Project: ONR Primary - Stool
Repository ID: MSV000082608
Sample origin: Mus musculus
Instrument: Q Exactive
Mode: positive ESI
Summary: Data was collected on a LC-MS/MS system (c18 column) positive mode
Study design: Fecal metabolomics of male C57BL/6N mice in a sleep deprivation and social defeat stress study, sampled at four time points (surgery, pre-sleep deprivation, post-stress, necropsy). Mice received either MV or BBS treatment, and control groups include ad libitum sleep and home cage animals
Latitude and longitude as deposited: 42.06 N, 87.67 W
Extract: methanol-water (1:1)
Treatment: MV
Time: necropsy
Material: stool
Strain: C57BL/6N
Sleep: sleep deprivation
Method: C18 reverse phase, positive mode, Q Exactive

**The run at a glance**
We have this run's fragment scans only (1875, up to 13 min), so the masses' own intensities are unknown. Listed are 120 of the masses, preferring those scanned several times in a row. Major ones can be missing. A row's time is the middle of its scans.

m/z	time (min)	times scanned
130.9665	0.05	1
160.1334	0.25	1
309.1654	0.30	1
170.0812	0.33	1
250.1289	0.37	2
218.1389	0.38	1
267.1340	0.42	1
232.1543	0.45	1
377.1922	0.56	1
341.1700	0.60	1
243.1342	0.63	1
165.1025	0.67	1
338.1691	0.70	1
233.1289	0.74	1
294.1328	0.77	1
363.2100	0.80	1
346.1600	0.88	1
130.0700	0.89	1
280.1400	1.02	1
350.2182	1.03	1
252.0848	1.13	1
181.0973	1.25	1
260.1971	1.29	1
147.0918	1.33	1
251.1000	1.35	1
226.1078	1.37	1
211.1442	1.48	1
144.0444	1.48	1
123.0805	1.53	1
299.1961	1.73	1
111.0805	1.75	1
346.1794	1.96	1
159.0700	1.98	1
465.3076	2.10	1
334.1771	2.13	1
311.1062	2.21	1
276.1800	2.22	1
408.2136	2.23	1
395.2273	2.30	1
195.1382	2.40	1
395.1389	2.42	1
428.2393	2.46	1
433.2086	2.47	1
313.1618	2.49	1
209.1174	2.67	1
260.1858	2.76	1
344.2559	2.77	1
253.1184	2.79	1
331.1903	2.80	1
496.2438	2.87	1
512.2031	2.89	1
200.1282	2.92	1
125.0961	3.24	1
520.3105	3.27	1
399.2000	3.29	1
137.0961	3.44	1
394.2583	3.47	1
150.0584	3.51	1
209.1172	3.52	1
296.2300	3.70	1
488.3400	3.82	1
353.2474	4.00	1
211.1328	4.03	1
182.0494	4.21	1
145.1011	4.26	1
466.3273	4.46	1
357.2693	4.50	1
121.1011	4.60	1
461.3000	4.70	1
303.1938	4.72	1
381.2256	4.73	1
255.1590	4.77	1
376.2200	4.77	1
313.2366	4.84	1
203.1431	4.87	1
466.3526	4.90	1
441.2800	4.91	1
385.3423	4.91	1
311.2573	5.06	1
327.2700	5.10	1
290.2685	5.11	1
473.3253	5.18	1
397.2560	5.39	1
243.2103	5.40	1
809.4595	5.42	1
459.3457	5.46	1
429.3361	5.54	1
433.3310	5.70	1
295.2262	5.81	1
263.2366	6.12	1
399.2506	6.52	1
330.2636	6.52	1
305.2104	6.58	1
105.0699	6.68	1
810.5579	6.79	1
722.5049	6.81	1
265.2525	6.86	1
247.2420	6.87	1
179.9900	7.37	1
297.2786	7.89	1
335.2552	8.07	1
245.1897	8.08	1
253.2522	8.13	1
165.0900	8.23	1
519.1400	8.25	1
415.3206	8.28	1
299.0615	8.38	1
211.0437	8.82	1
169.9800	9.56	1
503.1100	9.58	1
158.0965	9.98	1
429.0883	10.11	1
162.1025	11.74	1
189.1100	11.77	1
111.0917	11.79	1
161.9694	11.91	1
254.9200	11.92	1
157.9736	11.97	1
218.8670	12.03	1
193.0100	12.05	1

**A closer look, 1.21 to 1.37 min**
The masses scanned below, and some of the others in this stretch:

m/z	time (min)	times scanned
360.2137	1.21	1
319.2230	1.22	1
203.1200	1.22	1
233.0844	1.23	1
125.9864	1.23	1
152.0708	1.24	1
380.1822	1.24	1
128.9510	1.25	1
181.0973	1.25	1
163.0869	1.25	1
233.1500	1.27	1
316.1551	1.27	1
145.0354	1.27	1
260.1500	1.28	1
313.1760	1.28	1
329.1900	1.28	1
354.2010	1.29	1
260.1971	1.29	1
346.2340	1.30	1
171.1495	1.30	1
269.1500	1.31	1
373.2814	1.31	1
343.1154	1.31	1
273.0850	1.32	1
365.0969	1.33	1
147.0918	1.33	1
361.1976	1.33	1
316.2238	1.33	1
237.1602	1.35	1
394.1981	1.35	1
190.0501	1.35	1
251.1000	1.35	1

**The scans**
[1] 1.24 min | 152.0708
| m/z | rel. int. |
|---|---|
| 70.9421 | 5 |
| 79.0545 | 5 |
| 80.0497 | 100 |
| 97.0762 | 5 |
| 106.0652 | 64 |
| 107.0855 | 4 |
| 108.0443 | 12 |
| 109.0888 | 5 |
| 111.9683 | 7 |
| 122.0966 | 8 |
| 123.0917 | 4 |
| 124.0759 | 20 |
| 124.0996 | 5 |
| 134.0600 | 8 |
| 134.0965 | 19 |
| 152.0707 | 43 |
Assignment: The ion is C8H10NO2+.
Fragment ions:
- 152.0707 C8H10NO2+ (precursor)
- 134.0600 C8H8NO+ (loss of H2O)
- 124.0759 C7H10NO+ (loss of CO)
- 108.0443 C6H6NO+ (loss of C2H4O)
- 106.0652 C7H8N+ (loss of CH2O2)
- 80.0497 C5H6N+ (loss of C3H4O2)
- 79.0545 C6H7+ (loss of C2H3NO2)
Structure candidates, most likely first:
- 1-(2-hydroxyethyl)-5-(hydroxymethyl)pyrrole-2-carbaldehyde, O=Cc1ccc(CO)n1CCO as [M+H-H2O]+ (0.22)
- Microindolinone A, O=C1c2cc[nH]c2CCC1O as [M+H]+ (0.03)
- not listed (0.75)

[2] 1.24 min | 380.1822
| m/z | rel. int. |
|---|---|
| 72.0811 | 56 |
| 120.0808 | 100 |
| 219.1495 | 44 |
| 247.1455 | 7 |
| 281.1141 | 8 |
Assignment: [M+H]+ of C18H25N3O6; a weak lead is Val-Phe-Asp, CC(C)C(N)C(=O)NC(Cc1ccccc1)C(=O)NC(CC(=O)O)C(=O)O or something close to it.
Fragment ions:
- 281.1141 C13H17N2O5+ (loss of C5H9NO)
- 219.1495 C13H19N2O+
- 120.0808 C8H10N+
- 72.0811 C4H10N+

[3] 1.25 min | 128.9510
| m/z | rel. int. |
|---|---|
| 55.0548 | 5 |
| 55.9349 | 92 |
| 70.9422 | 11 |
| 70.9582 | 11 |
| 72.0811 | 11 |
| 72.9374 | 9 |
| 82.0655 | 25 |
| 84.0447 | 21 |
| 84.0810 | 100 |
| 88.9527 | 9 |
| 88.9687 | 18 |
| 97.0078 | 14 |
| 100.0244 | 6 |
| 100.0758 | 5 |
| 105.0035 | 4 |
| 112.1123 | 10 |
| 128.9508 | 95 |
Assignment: Likely inorganic or metal-containing ion.

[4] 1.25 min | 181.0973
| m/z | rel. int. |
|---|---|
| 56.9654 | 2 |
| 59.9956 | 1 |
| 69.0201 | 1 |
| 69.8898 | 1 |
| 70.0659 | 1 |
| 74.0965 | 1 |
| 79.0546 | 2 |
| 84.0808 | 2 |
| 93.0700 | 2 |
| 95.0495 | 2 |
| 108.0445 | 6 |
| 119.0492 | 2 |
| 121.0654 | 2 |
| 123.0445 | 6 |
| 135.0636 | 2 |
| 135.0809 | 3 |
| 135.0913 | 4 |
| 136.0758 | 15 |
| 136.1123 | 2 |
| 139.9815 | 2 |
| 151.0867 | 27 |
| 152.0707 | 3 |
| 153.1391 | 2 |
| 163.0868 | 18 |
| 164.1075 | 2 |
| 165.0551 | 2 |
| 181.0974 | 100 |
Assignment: The ion is C9H13N2O2+.
Fragment ions:
- 181.0974 C9H13N2O2+ (precursor)
- 163.0868 C9H11N2O+ (loss of H2O)
- 152.0707 C8H10NO2+ (loss of CH3N)
- 151.0867 C8H11N2O+ (loss of CH2O)
- 136.0758 C8H10NO+ (loss of CH3NO)
- 135.0913 C8H11N2+ (loss of CH2O2)
- 123.0445 C7H7O2+ (loss of C2H6N2)
- 121.0654 C8H9O+ (loss of CH4N2O)
- 119.0492 C8H7O+ (loss of CH6N2O)
- 108.0445 C6H6NO+ (loss of C3H7NO)
- 95.0495 C6H7O+ (loss of C3H6N2O)
- 93.0700 C7H9+ (loss of C2H4N2O2)
- 84.0808 C5H10N+ (loss of C4H3NO2)
- 79.0546 C6H7+
- 70.0659 C4H8N+

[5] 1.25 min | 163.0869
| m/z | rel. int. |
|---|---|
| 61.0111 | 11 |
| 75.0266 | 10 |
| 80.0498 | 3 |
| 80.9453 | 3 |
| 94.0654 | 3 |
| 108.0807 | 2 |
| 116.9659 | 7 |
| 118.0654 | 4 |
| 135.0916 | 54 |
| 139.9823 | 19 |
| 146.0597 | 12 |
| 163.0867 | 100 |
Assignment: Ion C9H11N2O+, likely [M+H]+ of C9H10N2O; structure open.
Fragment ions:
- 163.0867 C9H11N2O+ (precursor)
- 146.0597 C9H8NO+ (loss of NH3)
- 135.0916 C8H11N2+ (loss of CO)
- 118.0654 C8H8N+ (loss of CH3NO)
- 108.0807 C7H10N+ (loss of C2HNO)
- 94.0654 C6H8N+ (loss of C3H3NO)
- 80.0498 C5H6N+ (loss of C4H5NO)

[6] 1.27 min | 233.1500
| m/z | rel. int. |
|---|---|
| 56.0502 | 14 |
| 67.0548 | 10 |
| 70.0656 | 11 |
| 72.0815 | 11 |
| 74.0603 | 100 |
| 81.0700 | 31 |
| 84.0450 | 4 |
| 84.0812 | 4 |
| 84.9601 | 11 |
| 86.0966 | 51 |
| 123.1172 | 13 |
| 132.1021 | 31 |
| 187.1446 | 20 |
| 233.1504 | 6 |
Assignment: Ion C10H21N2O4+, likely [M+H]+ of C10H20N2O4; structure open.
Fragment ions:
- 233.1504 C10H21N2O4+ (precursor)
- 187.1446 C9H19N2O2+ (loss of CH2O2)
- 132.1021 C6H14NO2+
- 123.1172 C9H15+
- 86.0966 C5H12N+
- 84.0812 C5H10N+
- 84.0450 C4H6NO+
- 81.0700 C6H9+
- 74.0603 C3H8NO+
- 72.0815 C4H10N+
- 70.0656 C4H8N+
- 67.0548 C5H7+
- 56.0502 C3H6N+

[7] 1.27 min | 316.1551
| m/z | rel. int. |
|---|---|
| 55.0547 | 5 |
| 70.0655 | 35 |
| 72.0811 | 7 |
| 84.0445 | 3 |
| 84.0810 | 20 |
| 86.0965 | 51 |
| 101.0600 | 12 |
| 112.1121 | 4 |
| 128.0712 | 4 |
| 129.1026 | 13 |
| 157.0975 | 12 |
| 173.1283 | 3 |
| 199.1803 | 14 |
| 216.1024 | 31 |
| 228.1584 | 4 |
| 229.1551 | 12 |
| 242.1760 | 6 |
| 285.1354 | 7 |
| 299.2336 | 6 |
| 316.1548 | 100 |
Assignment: Best ion formula, uncertain: C18H22NO4+. A better scan would help confirm this.
Fragment ions:
- 316.1548 C18H22NO4+ (precursor)
- 285.1354 C17H19NO3+•
- 216.1024 C13H14NO2+
- 128.0712 C6H10NO2+
- 112.1121 C7H14N+
- 101.0600 C5H9O2+
- 86.0965 C5H12N+
- 84.0810 C5H10N+
- 84.0445 C4H6NO+
- 72.0811 C4H10N+
- 70.0655 C4H8N+
- 55.0547 C4H7+

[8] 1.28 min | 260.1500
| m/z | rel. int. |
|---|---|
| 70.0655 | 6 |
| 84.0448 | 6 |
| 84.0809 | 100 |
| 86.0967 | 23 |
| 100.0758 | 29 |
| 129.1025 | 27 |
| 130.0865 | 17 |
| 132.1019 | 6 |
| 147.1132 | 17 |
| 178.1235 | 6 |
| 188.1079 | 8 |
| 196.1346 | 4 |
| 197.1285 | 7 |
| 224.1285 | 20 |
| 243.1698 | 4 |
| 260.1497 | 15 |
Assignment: Ion C12H22NO5+, likely [M+H]+ of C12H21NO5; structure open. A better scan would help confirm this.
Fragment ions:
- 260.1497 C12H22NO5+ (precursor)
- 224.1285 C12H18NO3+ (loss of 2 H2O)
- 188.1079 C12H14NO+
- 178.1235 C11H16NO+
- 132.1019 C6H14NO2+
- 130.0865 C6H12NO2+
- 100.0758 C5H10NO+
- 86.0967 C5H12N+
- 84.0809 C5H10N+
- 84.0448 C4H6NO+
- 70.0655 C4H8N+

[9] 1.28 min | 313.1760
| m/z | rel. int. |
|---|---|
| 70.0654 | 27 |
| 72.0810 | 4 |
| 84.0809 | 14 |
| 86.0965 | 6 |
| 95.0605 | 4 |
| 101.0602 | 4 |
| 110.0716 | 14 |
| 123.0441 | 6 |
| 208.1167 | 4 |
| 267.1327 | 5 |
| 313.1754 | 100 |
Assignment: Best ion formula, uncertain: C15H25N2O5+. Another ion of the same compound would help confirm this.
Fragment ions:
- 313.1754 C15H25N2O5+ (precursor)
- 123.0441 C7H7O2+
- 101.0602 C5H9O2+
- 95.0605 C5H7N2+
- 86.0965 C5H12N+
- 84.0809 C5H10N+
- 72.0810 C4H10N+
- 70.0654 C4H8N+

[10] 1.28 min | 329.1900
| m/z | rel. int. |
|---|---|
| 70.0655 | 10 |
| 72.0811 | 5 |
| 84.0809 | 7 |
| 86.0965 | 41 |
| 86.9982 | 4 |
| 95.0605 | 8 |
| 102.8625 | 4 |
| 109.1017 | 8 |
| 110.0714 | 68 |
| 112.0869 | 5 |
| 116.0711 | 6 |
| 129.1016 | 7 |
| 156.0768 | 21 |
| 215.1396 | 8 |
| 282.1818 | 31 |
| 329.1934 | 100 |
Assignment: Best ion formula, uncertain: C15H26N3O5+. The selected precursor is its M+1 isotope peak.

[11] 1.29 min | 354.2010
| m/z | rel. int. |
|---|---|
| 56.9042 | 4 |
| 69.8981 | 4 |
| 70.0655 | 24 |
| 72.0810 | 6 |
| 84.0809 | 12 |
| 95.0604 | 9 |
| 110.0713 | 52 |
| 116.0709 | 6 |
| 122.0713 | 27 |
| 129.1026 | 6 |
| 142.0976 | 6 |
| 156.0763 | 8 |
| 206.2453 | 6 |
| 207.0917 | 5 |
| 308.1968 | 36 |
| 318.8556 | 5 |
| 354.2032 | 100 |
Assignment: Ion C17H28N3O5+, likely [M+H]+ of C17H27N3O5; structure open.
Fragment ions:
- 354.2032 C17H28N3O5+ (precursor)
- 308.1968 C16H26N3O3+ (loss of CH2O2)
- 207.0917 C14H11N2+
- 156.0763 C6H10N3O2+
- 142.0976 C6H12N3O+
- 129.1026 C6H13N2O+
- 122.0713 C6H8N3+
- 116.0709 C5H10NO2+
- 110.0713 C5H8N3+
- 95.0604 C5H7N2+
- 84.0809 C5H10N+
- 72.0810 C4H10N+
- 70.0655 C4H8N+
Structure candidates for C17H27N3O5 [M+H]+, most likely first:
- O=C(O)CCCCCCCCCC(=O)NC(Cc1cnc[nH]1)C(=O)O (in silico) (0.18)
- CCCCCC1OC(O)CC1n1cnc(CC(NC(C)=O)C(=O)O)c1 (0.03)
- not listed (0.79)

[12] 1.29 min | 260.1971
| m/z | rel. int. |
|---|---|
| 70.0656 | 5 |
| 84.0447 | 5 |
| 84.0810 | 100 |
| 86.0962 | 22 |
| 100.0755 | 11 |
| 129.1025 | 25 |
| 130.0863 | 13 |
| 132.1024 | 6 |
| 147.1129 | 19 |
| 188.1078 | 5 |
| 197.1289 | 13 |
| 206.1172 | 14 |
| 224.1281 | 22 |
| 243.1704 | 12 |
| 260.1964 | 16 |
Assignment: Formula C12H25N3O3, ion [M+H]+. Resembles H-Lys-Leu-OH (CC(C)CC(NC(=O)C(N)CCCCN)C(=O)O) but not peak for peak; possibly an isomer. The isomer Lysyl-Isoleucine (CCC(C)C(NC(=O)C(N)CCCCN)C(=O)O) fits about as well.
Fragment ions:
- 260.1964 C12H26N3O3+ (precursor)
- 243.1704 C12H23N2O3+ (loss of NH3)
- 147.1129 C6H15N2O2+
- 132.1024 C6H14NO2+
- 130.0863 C6H12NO2+
- 129.1025 C6H13N2O+
- 86.0962 C5H12N+
- 84.0810 C5H10N+

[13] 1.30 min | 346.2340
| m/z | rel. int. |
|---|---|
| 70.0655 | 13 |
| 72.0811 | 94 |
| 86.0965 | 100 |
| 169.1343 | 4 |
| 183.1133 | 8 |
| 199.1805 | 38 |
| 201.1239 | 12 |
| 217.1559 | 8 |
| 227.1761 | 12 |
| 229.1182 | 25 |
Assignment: [M+H]+ of C16H31N3O5; a weak lead is Leu-Thr-Ile, CCC(C)C(NC(=O)C(NC(=O)C(N)CC(C)C)C(C)O)C(=O)O or something close to it.
Fragment ions:
- 229.1182 C10H17N2O4+
- 227.1761 C12H23N2O2+
- 201.1239 C9H17N2O3+
- 199.1805 C11H23N2O+
- 183.1133 C9H15N2O2+
- 169.1343 C9H17N2O+
- 86.0965 C5H12N+
- 72.0811 C4H10N+
- 70.0655 C4H8N+

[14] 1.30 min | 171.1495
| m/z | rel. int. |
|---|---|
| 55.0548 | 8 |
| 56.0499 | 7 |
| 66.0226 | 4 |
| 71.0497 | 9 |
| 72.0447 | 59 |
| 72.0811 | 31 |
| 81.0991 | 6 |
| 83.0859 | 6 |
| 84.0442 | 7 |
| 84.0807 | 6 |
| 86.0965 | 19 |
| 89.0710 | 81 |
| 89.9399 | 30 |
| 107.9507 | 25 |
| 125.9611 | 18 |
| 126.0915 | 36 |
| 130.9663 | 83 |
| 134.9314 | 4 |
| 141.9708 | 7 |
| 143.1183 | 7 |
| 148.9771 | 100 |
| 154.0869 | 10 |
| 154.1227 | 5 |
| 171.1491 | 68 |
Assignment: Best ion formula, uncertain: C9H19N2O+.

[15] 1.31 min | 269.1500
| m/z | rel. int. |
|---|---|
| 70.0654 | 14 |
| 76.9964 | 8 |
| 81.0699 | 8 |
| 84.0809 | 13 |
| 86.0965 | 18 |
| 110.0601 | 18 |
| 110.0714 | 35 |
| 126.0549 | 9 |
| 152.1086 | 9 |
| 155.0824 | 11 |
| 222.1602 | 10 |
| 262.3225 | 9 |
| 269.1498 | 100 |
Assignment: By mass alone: 126.0549 C6H8NO2+, 110.0714 C5H8N3+, 110.0601 C6H8NO+, 86.0965 C5H12N+, 84.0809 C5H10N+, 81.0699 C6H9+, 70.0654 C4H8N+. Possible markers: 110.0714 (histidine immonium), 86.0965 (leucine or isoleucine immonium), 84.0809 (lysine or pipecolate immonium).

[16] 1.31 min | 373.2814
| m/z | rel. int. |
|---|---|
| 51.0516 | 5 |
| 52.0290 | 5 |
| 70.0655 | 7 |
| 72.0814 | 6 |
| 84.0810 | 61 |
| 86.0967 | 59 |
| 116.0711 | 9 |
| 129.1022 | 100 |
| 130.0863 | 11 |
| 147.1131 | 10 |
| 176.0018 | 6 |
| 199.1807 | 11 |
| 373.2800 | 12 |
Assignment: [M+H]+ of C18H36N4O4; a weak lead is Lys-Ile-Leu, CCC(C)C(NC(=O)C(N)CCCCN)C(=O)NC(CC(C)C)C(=O)O or something close to it.
Fragment ions:
- 373.2800 C18H37N4O4+ (precursor)
- 199.1807 C11H23N2O+
- 147.1131 C6H15N2O2+
- 130.0863 C6H12NO2+
- 129.1022 C6H13N2O+
- 116.0711 C5H10NO2+
- 86.0967 C5H12N+
- 84.0810 C5H10N+
- 72.0814 C4H10N+
- 70.0655 C4H8N+

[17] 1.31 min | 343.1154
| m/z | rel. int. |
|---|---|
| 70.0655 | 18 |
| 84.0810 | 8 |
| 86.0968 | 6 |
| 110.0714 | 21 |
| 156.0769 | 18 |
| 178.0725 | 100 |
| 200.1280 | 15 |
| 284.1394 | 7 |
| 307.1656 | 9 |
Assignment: By mass alone: 156.0769 C6H10N3O2+, 110.0714 C5H8N3+, 86.0968 C5H12N+, 84.0810 C5H10N+, 70.0655 C4H8N+. Possible markers: 110.0714 (histidine immonium), 70.0655 (proline immonium).

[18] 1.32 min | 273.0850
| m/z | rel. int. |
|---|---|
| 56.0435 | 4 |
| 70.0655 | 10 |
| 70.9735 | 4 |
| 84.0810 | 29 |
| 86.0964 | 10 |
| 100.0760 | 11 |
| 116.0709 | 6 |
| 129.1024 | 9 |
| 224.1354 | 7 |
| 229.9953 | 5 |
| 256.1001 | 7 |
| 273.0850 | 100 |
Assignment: Best ion formula, uncertain: C12H14N2NaO4+. Another ion of the same compound would help confirm this.
Fragment ions:
- 273.0850 C12H14N2NaO4+ (precursor)
- 116.0709 C5H10NO2+
- 100.0760 C5H10NO+
- 84.0810 C5H10N+
- 70.0655 C4H8N+

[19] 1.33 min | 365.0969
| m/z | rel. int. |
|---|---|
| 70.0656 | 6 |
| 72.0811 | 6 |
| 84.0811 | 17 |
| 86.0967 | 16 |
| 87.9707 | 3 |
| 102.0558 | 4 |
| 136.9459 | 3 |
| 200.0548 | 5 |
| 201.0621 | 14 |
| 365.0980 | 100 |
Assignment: By mass alone: 86.0967 C5H12N+, 84.0811 C5H10N+, 72.0811 C4H10N+, 70.0656 C4H8N+. Possible markers: 86.0967 (leucine or isoleucine immonium), 84.0811 (lysine or pipecolate immonium), 70.0656 (proline immonium).

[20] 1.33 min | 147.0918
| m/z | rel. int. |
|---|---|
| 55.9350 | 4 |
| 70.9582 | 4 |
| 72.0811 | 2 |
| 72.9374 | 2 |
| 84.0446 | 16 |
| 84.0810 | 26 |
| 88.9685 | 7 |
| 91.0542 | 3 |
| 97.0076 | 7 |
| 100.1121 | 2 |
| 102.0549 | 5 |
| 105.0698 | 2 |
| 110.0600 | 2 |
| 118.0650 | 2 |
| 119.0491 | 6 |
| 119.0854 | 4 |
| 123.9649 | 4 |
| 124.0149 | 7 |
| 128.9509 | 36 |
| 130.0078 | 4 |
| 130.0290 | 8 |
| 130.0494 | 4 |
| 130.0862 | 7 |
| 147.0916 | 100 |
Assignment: Best ion formula, uncertain: C9H11N2+. This spectrum alone may not be enough to confirm it.

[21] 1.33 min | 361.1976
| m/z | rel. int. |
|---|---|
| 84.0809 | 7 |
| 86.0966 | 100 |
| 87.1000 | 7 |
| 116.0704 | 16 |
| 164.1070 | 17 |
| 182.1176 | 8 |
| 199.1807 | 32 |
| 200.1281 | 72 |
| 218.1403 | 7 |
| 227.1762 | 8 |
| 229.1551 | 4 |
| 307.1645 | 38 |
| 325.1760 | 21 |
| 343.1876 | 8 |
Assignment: Ion C16H29N2O7+, likely [M+H]+ of C16H28N2O7; structure open. Class: Carboxylic acids and derivatives.
Fragment ions:
- 343.1876 C16H27N2O6+ (loss of H2O)
- 325.1760 C16H25N2O5+ (loss of 2 H2O)
- 307.1645 C16H23N2O4+ (loss of 3 H2O)
- 229.1551 C11H21N2O3+
- 227.1762 C12H23N2O2+
- 200.1281 C10H18NO3+
- 199.1807 C11H23N2O+
- 182.1176 C10H16NO2+
- 164.1070 C10H14NO+
- 116.0704 C5H10NO2+
- 86.0966 C5H12N+
- 84.0809 C5H10N+

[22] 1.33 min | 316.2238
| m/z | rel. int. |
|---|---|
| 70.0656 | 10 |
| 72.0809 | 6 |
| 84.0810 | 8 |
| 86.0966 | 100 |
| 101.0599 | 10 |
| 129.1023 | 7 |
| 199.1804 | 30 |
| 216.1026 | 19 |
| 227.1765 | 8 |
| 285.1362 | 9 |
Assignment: Ion C15H30N3O4+, likely [M+H]+ of C15H29N3O4; structure open.
Fragment ions:
- 227.1765 C12H23N2O2+ (loss of C3H7NO2)
- 199.1804 C11H23N2O+
- 129.1023 C6H13N2O+
- 101.0599 C5H9O2+
- 86.0966 C5H12N+
- 84.0810 C5H10N+
- 72.0809 C4H10N+
- 70.0656 C4H8N+

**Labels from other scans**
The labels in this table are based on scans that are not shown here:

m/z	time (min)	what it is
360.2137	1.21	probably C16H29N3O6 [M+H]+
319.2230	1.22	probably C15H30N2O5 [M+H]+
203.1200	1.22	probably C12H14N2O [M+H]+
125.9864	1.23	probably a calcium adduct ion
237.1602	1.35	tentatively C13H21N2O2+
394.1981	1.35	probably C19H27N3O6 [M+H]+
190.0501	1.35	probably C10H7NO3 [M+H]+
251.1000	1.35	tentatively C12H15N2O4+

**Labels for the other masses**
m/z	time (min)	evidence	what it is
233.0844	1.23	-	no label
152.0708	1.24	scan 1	C8H10NO2+
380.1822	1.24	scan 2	tentatively Val-Phe-Asp or an isomer, C18H25N3O6 [M+H]+
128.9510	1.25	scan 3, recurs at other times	probably an inorganic or metal-containing ion (perhaps background, or a peak's tail)
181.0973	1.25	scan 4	C9H13N2O2+
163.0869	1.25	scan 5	probably C9H10N2O [M+H]+
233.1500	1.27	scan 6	probably C10H20N2O4 [M+H]+
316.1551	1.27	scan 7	tentatively C18H22NO4+
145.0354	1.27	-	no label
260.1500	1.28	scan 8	probably C12H21NO5 [M+H]+
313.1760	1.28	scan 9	tentatively C15H25N2O5+
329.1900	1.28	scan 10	perhaps an isotope peak of C15H26N3O5+
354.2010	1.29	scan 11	probably C17H27N3O5 [M+H]+
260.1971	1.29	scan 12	tentatively H-Lys-Leu-OH or an isomer, C12H25N3O3 [M+H]+
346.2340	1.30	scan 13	tentatively Leu-Thr-Ile or an isomer, C16H31N3O5 [M+H]+
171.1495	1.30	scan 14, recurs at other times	tentatively C9H19N2O+ (perhaps background, or a peak's tail)
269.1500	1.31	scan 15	no label
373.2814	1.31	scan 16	tentatively Lys-Ile-Leu or an isomer, C18H36N4O4 [M+H]+
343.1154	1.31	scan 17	no label
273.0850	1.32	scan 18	tentatively C12H14N2NaO4+
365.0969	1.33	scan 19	no label
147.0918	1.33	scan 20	tentatively C9H11N2+
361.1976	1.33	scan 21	probably C16H28N2O7 [M+H]+
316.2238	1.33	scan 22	probably C15H29N3O4 [M+H]+